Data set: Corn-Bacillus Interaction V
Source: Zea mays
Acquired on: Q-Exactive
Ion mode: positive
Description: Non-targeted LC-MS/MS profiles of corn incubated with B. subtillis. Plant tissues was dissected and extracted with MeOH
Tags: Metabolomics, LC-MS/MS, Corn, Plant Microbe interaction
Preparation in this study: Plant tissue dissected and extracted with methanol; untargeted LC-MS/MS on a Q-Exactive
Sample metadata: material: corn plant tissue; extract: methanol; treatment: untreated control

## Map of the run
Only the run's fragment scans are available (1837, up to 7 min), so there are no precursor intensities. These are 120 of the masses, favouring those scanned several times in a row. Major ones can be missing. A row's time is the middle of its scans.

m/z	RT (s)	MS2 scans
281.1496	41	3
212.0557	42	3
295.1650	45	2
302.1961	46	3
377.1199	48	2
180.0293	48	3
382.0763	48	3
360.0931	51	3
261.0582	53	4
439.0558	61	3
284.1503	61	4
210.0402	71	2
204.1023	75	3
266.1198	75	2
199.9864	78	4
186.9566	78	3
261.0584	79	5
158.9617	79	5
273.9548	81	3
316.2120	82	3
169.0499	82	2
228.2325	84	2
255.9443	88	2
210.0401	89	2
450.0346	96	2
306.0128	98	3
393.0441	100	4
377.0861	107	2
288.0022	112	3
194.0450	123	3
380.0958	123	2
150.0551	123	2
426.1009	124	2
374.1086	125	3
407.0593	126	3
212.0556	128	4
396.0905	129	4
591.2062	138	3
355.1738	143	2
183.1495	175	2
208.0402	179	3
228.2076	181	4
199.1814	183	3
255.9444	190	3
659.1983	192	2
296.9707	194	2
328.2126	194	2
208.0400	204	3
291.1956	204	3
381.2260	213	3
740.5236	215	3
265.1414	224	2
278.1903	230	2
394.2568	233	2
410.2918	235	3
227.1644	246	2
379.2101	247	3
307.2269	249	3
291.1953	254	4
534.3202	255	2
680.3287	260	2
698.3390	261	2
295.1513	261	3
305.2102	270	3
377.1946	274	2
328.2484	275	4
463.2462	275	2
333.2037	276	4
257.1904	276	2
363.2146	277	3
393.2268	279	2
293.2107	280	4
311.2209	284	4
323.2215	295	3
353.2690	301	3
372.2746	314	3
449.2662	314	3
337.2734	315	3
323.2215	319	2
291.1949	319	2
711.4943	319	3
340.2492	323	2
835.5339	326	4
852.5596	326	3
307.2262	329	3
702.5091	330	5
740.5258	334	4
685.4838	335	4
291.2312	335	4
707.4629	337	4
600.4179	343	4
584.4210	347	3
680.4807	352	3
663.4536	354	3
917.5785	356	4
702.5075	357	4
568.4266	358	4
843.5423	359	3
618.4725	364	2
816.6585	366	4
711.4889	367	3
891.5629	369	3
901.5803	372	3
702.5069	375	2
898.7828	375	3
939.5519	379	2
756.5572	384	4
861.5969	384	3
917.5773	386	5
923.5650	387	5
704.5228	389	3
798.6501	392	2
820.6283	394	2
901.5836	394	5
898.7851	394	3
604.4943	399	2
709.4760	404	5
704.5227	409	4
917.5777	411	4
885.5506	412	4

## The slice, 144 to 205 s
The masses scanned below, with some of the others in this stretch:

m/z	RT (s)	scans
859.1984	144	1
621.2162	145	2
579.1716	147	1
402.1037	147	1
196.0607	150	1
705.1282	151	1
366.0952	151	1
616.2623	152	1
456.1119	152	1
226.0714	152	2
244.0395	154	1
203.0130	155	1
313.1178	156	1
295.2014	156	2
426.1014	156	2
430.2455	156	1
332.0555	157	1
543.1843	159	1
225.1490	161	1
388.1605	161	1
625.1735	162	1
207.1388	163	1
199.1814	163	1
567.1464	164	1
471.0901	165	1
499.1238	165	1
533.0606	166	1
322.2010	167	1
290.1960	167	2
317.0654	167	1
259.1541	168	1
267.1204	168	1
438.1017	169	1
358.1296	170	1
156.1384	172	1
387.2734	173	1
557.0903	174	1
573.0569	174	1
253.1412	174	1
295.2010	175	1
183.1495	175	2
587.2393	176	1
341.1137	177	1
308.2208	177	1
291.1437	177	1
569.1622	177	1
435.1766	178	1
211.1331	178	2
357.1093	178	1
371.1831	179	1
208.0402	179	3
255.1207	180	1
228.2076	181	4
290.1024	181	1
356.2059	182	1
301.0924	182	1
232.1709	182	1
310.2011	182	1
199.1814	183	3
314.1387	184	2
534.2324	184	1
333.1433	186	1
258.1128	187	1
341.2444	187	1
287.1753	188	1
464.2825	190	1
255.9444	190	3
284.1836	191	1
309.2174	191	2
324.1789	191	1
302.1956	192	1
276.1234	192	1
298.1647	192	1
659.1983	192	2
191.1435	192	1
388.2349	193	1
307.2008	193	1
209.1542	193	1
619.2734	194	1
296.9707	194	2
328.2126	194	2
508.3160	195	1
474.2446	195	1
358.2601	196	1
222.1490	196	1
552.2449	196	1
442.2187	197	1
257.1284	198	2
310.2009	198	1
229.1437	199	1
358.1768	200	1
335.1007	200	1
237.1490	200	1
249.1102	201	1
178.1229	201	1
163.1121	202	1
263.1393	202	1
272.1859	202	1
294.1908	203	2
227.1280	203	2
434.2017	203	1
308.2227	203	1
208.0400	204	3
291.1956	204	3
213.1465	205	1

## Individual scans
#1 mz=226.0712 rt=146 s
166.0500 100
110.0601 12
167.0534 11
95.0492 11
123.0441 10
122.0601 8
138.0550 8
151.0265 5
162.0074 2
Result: [M+H]+ of C10H11NO5; best candidate, uncertain: HDMBOA, COc1ccc2c(c1)OC(O)C(=O)N2OC.
Annotated peaks:
  166.0500: C8H8NO3+ (C2H4O2 lost)
  138.0550: C7H8NO2+ (C3H4O3 lost)
  123.0441: C7H7O2+
  122.0601: C7H8NO+
  110.0601: C6H8NO+
  95.0492: C6H7O+
Chance of each structure for C10H11NO5 [M+H]+:
  66% HDMBOA, COc1ccc2c(c1)OC(O)C(=O)N2OC
  4% 4-hydroxy-2,7-dimethoxy-1,4-benzoxazin-3-one, COc1ccc2c(c1)OC(OC)C(=O)N2O
  3% COC(=O)C(=O)Nc1cc(OC)ccc1O (in silico)
  27% none of these

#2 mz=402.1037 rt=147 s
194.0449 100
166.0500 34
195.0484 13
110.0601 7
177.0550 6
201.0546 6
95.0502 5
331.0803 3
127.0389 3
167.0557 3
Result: C16H20NO11+; most likely C16H19NO11 as [M+H]+. No structure assigned.
Annotated peaks:
  201.0546: C12H9O3+
  194.0449: C9H8NO4+
  177.0550: C10H9O3+
  166.0500: C8H8NO3+
  110.0601: C6H8NO+
  95.0502: C6H7O+

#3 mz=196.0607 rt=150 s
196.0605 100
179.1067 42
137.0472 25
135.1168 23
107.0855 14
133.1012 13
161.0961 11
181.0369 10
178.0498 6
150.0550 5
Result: C9H10NO4+; most likely C9H9NO4 as [M+H]+. No structure assigned.

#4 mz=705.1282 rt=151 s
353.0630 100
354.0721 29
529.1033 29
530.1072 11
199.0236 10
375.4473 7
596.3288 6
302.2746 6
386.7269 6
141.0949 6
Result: C29H30NaO19+; most likely C29H30O19 as [M+Na]+. No structure assigned.
Annotated peaks:
  353.0630: C17H14NaO7+
  199.0236: C8H7O6+
Chance of each structure for C29H30O19 [M+Na]+:
  22% O=C(O)C1OC(OC(=O)C2OC(Oc3cc(O)c4c(=O)cc(-c5cc(O)c(O)c(CCO)c5)oc4c3)C(O)C(O)C2O)C(O)C(O)C1O
  78% none of these

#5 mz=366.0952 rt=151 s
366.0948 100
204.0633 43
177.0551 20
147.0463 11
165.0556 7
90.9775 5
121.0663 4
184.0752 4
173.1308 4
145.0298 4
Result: Best ion formula, uncertain: C18H17NNaO6+. This scan alone may not settle the call.
Annotated peaks:
  366.0948: C18H17NNaO6+ precursor
  204.0633: C9H11NNaO3+
  184.0752: C12H10NO+
  177.0551: C10H9O3+
  165.0556: C9H9O3+

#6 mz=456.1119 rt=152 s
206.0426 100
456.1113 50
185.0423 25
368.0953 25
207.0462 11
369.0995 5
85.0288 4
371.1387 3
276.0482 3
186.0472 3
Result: Best ion formula, uncertain: C17H23NNaO12+. This ion alone may not settle the call.
Annotated peaks:
  456.1113: C17H23NNaO12+ precursor
  206.0426: C8H9NNaO4+
  185.0423: C6H10NaO5+
  85.0288: C4H5O2+

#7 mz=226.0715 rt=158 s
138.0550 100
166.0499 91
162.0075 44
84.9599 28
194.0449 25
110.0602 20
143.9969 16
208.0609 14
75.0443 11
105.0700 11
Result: C10H12NO5+; most likely C10H11NO5 as [M+H]+. No structure assigned.
Annotated peaks:
  208.0609: C10H10NO4+ (H2O lost)
  194.0449: C9H8NO4+ (CH4O lost)
  166.0499: C8H8NO3+ (C2H4O2 lost)
  138.0550: C7H8NO2+ (C3H4O3 lost)
  110.0602: C6H8NO+
  105.0700: C8H9+
  75.0443: C3H7O2+

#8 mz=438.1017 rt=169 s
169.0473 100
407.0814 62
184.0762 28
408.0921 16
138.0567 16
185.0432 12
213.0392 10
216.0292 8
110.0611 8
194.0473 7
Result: C17H21NNaO11+; most likely C17H21NO11 as [M+Na]+. No structure assigned. This ion alone may not settle the call.
Annotated peaks:
  408.0921: C16H19NNaO10+ (CH2O lost)
  407.0814: C16H18NNaO10+•
  216.0292: C11H6NO4+
  213.0392: C9H9O6+
  185.0432: C6H10NaO5+
  184.0762: C12H10NO+
  169.0473: C6H10NaO4+
  110.0611: C6H8NO+

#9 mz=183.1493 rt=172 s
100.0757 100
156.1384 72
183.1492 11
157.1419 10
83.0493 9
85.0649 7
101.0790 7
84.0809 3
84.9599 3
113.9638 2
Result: C10H19N2O+; most likely C10H18N2O as [M+H]+. No structure assigned.
Annotated peaks:
  183.1492: C10H19N2O+ precursor
  156.1384: C9H18NO+ (HCN lost)
  100.0757: C5H10NO+ (C5H9N lost)
  85.0649: C5H9O+ (C5H10N2 lost)
  83.0493: C5H7O+

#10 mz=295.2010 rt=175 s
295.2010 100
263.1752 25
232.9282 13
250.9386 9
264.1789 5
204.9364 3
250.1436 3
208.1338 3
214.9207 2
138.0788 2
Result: Mass differences fit CH4O to 263.1752, C2H7N to 250.1436.

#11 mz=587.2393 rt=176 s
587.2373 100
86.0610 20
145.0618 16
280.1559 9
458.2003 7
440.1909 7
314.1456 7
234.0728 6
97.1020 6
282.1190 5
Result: By mass alone: 97.1020 C7H13+, 86.0610 C4H8NO+.

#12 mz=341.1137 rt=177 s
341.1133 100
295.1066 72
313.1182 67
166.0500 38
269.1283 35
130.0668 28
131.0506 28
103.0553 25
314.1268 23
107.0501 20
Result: Best ion formula, uncertain: C18H17N2O5+.
Annotated peaks:
  341.1133: C18H17N2O5+ precursor
  313.1182: C17H17N2O4+ (CO lost)
  295.1066: C17H15N2O3+ (CH2O2 lost)
  269.1283: C16H17N2O2+ (C2O3 lost)
  166.0500: C8H8NO3+
  107.0501: C7H7O+
  103.0553: C8H7+

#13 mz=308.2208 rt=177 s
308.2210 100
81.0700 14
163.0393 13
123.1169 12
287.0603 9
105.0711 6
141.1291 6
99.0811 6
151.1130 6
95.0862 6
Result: Best ion formula, uncertain: C18H30NO3+.
Annotated peaks:
  308.2210: C18H30NO3+ precursor
  163.0393: C9H7O3+
  123.1169: C9H15+
  99.0811: C6H11O+
  95.0862: C7H11+
  81.0700: C6H9+

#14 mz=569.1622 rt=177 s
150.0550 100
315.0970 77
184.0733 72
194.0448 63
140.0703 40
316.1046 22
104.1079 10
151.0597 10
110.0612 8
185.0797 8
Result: By mass alone: 110.0612 C6H8NO+, 104.1079 C5H14NO+.

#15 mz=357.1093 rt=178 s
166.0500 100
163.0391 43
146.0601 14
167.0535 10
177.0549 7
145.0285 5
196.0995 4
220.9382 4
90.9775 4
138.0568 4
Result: Best ion formula, uncertain: C18H17N2O6+. This scan alone may not settle the call.
Annotated peaks:
  177.0549: C10H9O3+
  166.0500: C8H8NO3+
  163.0391: C9H7O3+
  146.0601: C9H8NO+
  145.0285: C9H5O2+

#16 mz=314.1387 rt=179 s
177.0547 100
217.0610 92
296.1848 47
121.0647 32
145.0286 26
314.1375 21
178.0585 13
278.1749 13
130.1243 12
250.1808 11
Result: The ion is C18H20NO4+. Much of the strong signal is not assigned to this ion.

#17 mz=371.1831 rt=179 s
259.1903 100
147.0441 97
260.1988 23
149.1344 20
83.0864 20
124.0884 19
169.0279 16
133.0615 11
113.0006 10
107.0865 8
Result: Best ion formula, uncertain: C20H28NaO5+. This spectrum alone may not be enough to confirm it.
Annotated peaks:
  147.0441: C9H7O2+
  133.0615: C7H10NaO+
  107.0865: C8H11+
  83.0864: C6H11+
Chance of each structure for C20H28O5 [M+Na]+:
  24% CC(=CC1CC(C)=CC(=O)O1)CCCC(C)(O)C1=CC(=O)C(C)(C)O1
  76% none of these

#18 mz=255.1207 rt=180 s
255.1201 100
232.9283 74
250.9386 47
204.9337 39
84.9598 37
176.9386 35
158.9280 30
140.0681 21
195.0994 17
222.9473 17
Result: The ion is C11H20NaO5+. This ion alone may not settle the call. Much of the strong signal is not assigned to this ion.

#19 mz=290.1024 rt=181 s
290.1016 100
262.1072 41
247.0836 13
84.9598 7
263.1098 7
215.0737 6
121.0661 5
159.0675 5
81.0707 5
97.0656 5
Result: Best ion formula, uncertain: C15H16NO5+.
Annotated peaks:
  290.1016: C15H16NO5+ precursor
  262.1072: C14H16NO4+ (CO lost)
  247.0836: C13H13NO4+•
  159.0675: C10H9NO+•
  97.0656: C6H9O+
  81.0707: C6H9+

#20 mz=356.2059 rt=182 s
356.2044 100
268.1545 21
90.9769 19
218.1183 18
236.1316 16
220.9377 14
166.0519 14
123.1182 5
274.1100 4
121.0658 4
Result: By mass alone: 121.0658 C8H9O+.

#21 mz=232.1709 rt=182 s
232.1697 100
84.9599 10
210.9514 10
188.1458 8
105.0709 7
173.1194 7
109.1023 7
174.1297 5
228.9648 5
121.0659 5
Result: Best ion formula, uncertain: C15H22NO+. This scan alone may not settle the call.

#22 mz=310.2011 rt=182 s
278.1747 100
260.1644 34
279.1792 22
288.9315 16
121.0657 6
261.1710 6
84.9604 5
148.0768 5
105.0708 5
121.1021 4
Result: C17H28NO4+; most likely C17H27NO4 as [M+H]+. No structure assigned.
Annotated peaks:
  278.1747: C16H24NO3+ (CH4O lost)
  260.1644: C16H22NO2+
  148.0768: C9H10NO+
  121.1021: C9H13+
  121.0657: C8H9O+
  105.0708: C8H9+
Chance of each structure for C17H27NO4 [M+H]+:
  19% CCCCCCN=CC1=C(O)C(C(=O)OC)C(C)(C)CC1=O
  5% CCCCCCC1C(C(=O)OC)=C(C)N=C(C)C1C(=O)OC
  76% none of these

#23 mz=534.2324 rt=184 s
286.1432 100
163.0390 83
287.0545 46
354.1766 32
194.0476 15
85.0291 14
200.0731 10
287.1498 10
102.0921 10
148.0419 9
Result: By mass alone: 102.0921 C5H12NO+, 85.0291 C4H5O2+.

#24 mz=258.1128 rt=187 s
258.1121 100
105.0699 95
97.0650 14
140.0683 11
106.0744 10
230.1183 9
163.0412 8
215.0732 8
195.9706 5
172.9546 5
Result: Best ion formula, uncertain: C15H16NO3+.
Annotated peaks:
  258.1121: C15H16NO3+ precursor
  230.1183: C14H16NO2+ (CO lost)
  105.0699: C8H9+
  97.0650: C6H9O+

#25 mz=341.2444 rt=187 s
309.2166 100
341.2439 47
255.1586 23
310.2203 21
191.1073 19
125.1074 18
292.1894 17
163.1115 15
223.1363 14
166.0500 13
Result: Best ion formula, uncertain: C18H33N2O4+. This spectrum alone may not be enough to confirm it.
Annotated peaks:
  341.2439: C18H33N2O4+ precursor
  309.2166: C17H29N2O3+ (CH4O lost)
  292.1894: C17H26NO3+
  255.1586: C14H23O4+ (C4H10N2 lost)
  223.1363: C16H17N+•
  166.0500: C8H8NO3+
  163.1115: C11H15O+
  125.1074: C7H13N2+

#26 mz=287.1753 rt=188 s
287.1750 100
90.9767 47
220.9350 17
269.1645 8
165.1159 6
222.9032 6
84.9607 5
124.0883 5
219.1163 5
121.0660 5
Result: Best ion formula, uncertain: C17H23N2O2+. This scan alone may not settle the call.

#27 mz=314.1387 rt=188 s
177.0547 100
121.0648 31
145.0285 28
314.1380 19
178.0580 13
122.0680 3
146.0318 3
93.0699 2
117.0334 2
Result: feruloyltyramine, C18H19NO4, [M+H]+, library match (level 2). SMILES COc1cc(C=CC(=O)NCCc2ccc(O)cc2)ccc1O.
Annotated peaks:
  314.1380: C18H20NO4+ precursor
  177.0547: C10H9O3+ feruloyl acylium
  145.0285: C9H5O2+
  121.0648: C8H9O+ from *CCc1ccc(O)cc1
  117.0334: C8H5O+
  93.0699: C7H9+

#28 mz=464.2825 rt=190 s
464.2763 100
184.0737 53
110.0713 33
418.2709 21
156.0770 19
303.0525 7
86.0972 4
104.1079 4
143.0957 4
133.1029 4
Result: By mass alone: 104.1079 C5H14NO+, 86.0972 C5H12N+.

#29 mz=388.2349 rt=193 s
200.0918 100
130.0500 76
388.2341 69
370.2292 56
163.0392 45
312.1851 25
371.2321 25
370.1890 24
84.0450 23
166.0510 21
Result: By mass alone: 130.0500 C5H8NO3+, 84.0450 C4H6NO+. Commonly read as 84.0450 (glutamate or glutamine fragment), though other structures fit.

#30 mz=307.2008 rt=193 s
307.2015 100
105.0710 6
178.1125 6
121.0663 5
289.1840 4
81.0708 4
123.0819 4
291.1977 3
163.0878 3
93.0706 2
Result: By mass alone: 105.0710 C8H9+, 93.0706 C7H9+, 81.0708 C6H9+.

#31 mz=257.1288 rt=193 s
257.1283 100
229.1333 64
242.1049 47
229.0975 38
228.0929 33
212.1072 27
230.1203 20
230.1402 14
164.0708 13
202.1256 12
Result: The ion is C15H17N2O2+.
Annotated peaks:
  257.1283: C15H17N2O2+ precursor
  242.1049: C14H14N2O2+•
  229.1333: C14H17N2O+ (CO lost)
  229.0975: C13H13N2O2+ (C2H4 lost)
  212.1072: C14H14NO+ (CH3NO lost)
  164.0708: C9H10NO2+ (C6H7N lost)

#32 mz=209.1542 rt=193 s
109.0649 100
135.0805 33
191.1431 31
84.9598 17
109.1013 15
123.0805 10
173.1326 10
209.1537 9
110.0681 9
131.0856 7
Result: C13H21O2+; most likely C13H20O2 as [M+H]+. No structure assigned.
Annotated peaks:
  209.1537: C13H21O2+ precursor
  191.1431: C13H19O+ (H2O lost)
  173.1326: C13H17+ (2 H2O lost)
  135.0805: C9H11O+ (C4H10O lost)
  131.0856: C10H11+
  123.0805: C8H11O+ (C5H10O lost)
  109.1013: C8H13+
  109.0649: C7H9O+

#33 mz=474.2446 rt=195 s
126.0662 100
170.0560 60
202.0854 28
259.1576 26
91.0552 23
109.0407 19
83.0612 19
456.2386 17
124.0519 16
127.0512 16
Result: By mass alone: 91.0552 C7H7+, 83.0612 C4H7N2+. Commonly read as 91.0552 (benzyl or tropylium), though other structures fit.

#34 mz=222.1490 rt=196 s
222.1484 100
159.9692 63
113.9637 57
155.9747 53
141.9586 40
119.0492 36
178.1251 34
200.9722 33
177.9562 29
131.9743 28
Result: Best ion formula, uncertain: C13H20NO2+. This spectrum alone may not be enough to confirm it. Much of the strong signal is not assigned to this ion.

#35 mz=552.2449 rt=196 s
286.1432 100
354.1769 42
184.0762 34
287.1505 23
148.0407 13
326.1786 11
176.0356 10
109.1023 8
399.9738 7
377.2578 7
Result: By mass alone: 109.1023 C8H13+.

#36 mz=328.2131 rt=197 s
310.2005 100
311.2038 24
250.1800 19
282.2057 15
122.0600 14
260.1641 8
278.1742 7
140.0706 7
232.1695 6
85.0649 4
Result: The ion is C17H30NO5+.
Annotated peaks:
  310.2005: C17H28NO4+ (H2O lost)
  282.2057: C16H28NO3+ (CH2O2 lost)
  278.1742: C16H24NO3+
  260.1641: C16H22NO2+
  250.1800: C15H24NO2+ (C2H6O3 lost)
  232.1695: C15H22NO+
  140.0706: C7H10NO2+
  122.0600: C7H8NO+
  85.0649: C5H9O+

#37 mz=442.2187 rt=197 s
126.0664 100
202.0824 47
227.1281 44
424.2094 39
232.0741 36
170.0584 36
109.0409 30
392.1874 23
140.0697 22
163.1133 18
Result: Mass differences fit H2O to 424.2094.

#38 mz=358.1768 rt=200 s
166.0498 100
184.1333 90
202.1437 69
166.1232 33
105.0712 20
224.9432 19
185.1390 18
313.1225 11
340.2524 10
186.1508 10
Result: C19H24N3O4+; most likely C19H23N3O4 as [M+H]+. No structure assigned. This scan alone may not settle the call.
Annotated peaks:
  184.1333: C10H18NO2+
  166.1232: C10H16NO+
  166.0498: C8H8NO3+

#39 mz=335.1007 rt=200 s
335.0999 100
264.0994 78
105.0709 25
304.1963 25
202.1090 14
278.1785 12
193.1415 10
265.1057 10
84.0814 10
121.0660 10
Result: Best ion formula, uncertain: C17H16N2NaO4+. This ion alone may not settle the call.
Annotated peaks:
  335.0999: C17H16N2NaO4+ precursor
  264.0994: C15H15NNaO2+ (C2HNO2 lost)
  202.1090: C12H14N2O+•
  105.0709: C8H9+
  84.0814: C5H10N+

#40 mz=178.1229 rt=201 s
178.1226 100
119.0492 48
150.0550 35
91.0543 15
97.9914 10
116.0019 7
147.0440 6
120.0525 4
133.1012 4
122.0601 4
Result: The ion is C11H16NO+.
Annotated peaks:
  178.1226: C11H16NO+ precursor
  133.1012: C10H13+ (CH3NO lost)
  122.0601: C7H8NO+ (C4H8 lost)
  119.0492: C8H7O+ (C3H9N lost)
  91.0543: C7H7+ (C4H9NO lost)

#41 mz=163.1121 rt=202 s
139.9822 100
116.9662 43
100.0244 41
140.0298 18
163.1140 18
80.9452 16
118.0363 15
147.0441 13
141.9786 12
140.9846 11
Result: Best ion formula, uncertain: C11H15O+. Much of the strong signal is not assigned to this ion.

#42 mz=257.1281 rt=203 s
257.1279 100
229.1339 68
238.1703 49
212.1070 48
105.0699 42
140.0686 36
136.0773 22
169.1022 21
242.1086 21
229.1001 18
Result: The ion is C15H17N2O2+. This scan alone may not settle the call.

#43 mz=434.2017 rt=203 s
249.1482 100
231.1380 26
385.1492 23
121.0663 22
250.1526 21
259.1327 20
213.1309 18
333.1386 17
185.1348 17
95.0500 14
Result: C19H32NO10+; most likely C19H28O10 as [M+NH4]+. No structure assigned. This scan alone may not settle the call.
Annotated peaks:
  385.1492: C18H25O9+
  259.1327: C16H19O3+
  249.1482: C15H21O3+
  231.1380: C15H19O2+
  95.0500: C6H7O+

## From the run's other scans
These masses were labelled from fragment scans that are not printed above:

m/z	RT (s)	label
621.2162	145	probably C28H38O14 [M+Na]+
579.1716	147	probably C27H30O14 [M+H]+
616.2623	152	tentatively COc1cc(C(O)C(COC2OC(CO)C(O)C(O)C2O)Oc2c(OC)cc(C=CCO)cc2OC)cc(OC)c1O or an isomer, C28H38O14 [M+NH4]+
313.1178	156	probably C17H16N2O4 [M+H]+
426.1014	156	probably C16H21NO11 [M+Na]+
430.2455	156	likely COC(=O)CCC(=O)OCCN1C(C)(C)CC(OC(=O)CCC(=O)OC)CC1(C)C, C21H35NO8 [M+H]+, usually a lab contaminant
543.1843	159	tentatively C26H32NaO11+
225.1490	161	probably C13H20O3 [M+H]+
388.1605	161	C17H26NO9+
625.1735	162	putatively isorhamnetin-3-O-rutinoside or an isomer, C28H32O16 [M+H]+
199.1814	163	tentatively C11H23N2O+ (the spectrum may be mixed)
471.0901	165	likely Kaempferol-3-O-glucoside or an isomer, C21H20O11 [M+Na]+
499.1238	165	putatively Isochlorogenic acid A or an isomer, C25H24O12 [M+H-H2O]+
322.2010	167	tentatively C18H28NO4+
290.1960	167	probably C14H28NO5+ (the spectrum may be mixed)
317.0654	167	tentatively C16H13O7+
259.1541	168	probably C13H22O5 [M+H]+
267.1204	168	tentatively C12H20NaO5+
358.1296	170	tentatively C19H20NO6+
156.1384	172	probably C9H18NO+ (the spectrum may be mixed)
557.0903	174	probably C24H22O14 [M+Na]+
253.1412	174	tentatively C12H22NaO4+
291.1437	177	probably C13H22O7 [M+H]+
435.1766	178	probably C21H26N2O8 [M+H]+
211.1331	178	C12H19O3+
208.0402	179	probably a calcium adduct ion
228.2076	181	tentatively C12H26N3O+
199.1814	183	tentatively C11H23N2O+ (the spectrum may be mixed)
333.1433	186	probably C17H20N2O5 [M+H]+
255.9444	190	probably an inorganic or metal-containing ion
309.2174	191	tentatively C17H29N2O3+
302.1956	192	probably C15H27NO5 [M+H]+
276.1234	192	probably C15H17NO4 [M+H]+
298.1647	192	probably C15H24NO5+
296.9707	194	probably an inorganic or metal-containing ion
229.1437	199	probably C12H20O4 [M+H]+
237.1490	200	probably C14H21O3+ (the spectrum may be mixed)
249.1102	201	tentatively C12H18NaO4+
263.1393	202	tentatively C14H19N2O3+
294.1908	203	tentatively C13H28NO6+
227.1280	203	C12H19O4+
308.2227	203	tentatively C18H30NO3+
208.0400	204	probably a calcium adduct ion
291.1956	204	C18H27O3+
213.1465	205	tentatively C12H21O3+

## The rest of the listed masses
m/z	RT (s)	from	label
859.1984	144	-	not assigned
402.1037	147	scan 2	probably C16H19NO11 [M+H]+
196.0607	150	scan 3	probably C9H9NO4 [M+H]+
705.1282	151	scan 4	probably C29H30O19 [M+Na]+
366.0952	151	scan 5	tentatively C18H17NNaO6+
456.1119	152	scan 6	tentatively C17H23NNaO12+
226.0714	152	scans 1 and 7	tentatively HDMBOA, C10H11NO5 [M+H]+
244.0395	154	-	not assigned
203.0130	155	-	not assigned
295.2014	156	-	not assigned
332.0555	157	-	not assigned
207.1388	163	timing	probably [M+H-H2O]+ of the molecule that gives 225.1490 (C13H20O3)
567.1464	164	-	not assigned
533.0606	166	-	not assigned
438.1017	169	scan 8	probably C17H21NO11 [M+Na]+
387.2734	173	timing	probably [2M+Na]+ of the molecule that gives 183.1495 (C10H18N2O)
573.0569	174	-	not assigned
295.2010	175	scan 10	not assigned
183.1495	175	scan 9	probably C10H18N2O [M+H]+
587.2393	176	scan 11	not assigned
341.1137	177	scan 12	tentatively C18H17N2O5+
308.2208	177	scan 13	tentatively C18H30NO3+
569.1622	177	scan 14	not assigned
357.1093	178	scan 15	tentatively C18H17N2O6+
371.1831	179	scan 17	tentatively C20H28NaO5+
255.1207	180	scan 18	probably C11H20NaO5+ (the spectrum may be mixed)
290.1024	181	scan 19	tentatively C15H16NO5+
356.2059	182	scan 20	not assigned
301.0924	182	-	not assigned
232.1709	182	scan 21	tentatively C15H22NO+
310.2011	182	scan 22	probably C17H27NO4 [M+H]+
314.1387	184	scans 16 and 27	putatively feruloyltyramine, C18H19NO4 [M+H]+
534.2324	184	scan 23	not assigned
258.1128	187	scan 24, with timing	probably [M+H-H2O]+ of the molecule that gives 276.1234 (C15H17NO4)
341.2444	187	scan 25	tentatively C18H33N2O4+
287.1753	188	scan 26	tentatively C17H23N2O2+
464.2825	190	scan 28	not assigned
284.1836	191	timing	probably [M+H-H2O]+ of the molecule that gives 302.1956 (C15H27NO5)
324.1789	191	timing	probably [M+Na]+ of the molecule that gives 302.1956 (C15H27NO5)
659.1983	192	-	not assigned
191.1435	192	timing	probably [M+H-H2O]+ of the molecule that gives 209.1542 (C13H20O2)
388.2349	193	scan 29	not assigned
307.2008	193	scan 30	not assigned
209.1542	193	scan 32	probably C13H20O2 [M+H]+
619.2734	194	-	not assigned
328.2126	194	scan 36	C17H30NO5+
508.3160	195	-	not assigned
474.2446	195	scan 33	not assigned
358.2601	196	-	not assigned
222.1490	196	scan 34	tentatively C13H20NO2+ (the spectrum may be mixed)
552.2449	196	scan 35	not assigned
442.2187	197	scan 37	not assigned
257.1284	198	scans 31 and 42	C15H17N2O2+
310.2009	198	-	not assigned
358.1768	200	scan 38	probably C19H23N3O4 [M+H]+
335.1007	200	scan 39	tentatively C17H16N2NaO4+
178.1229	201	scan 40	C11H16NO+
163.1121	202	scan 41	tentatively C11H15O+ (the spectrum may be mixed)
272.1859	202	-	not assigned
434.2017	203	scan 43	probably C19H28O10 [M+NH4]+

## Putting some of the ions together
- At 161 s, 2 masses probably come from one molecule, C13H20O3: 225.1490 [M+H]+ and 207.1388 [M+H-H2O]+.
- At 175 s, 2 masses probably come from one molecule, C10H18N2O: 183.1495 [M+H]+ and 387.2734 [2M+Na]+.
- At 192 s, 3 masses probably come from one molecule, C15H27NO5: 302.1956 [M+H]+, 324.1789 [M+Na]+ and 284.1836 [M+H-H2O]+.
- At 192 s, 2 masses probably come from one molecule, C15H17NO4: 276.1234 [M+H]+ and 258.1128 [M+H-H2O]+.
- At 193 s, 2 masses probably come from one molecule, C13H20O2: 209.1542 [M+H]+ and 191.1435 [M+H-H2O]+.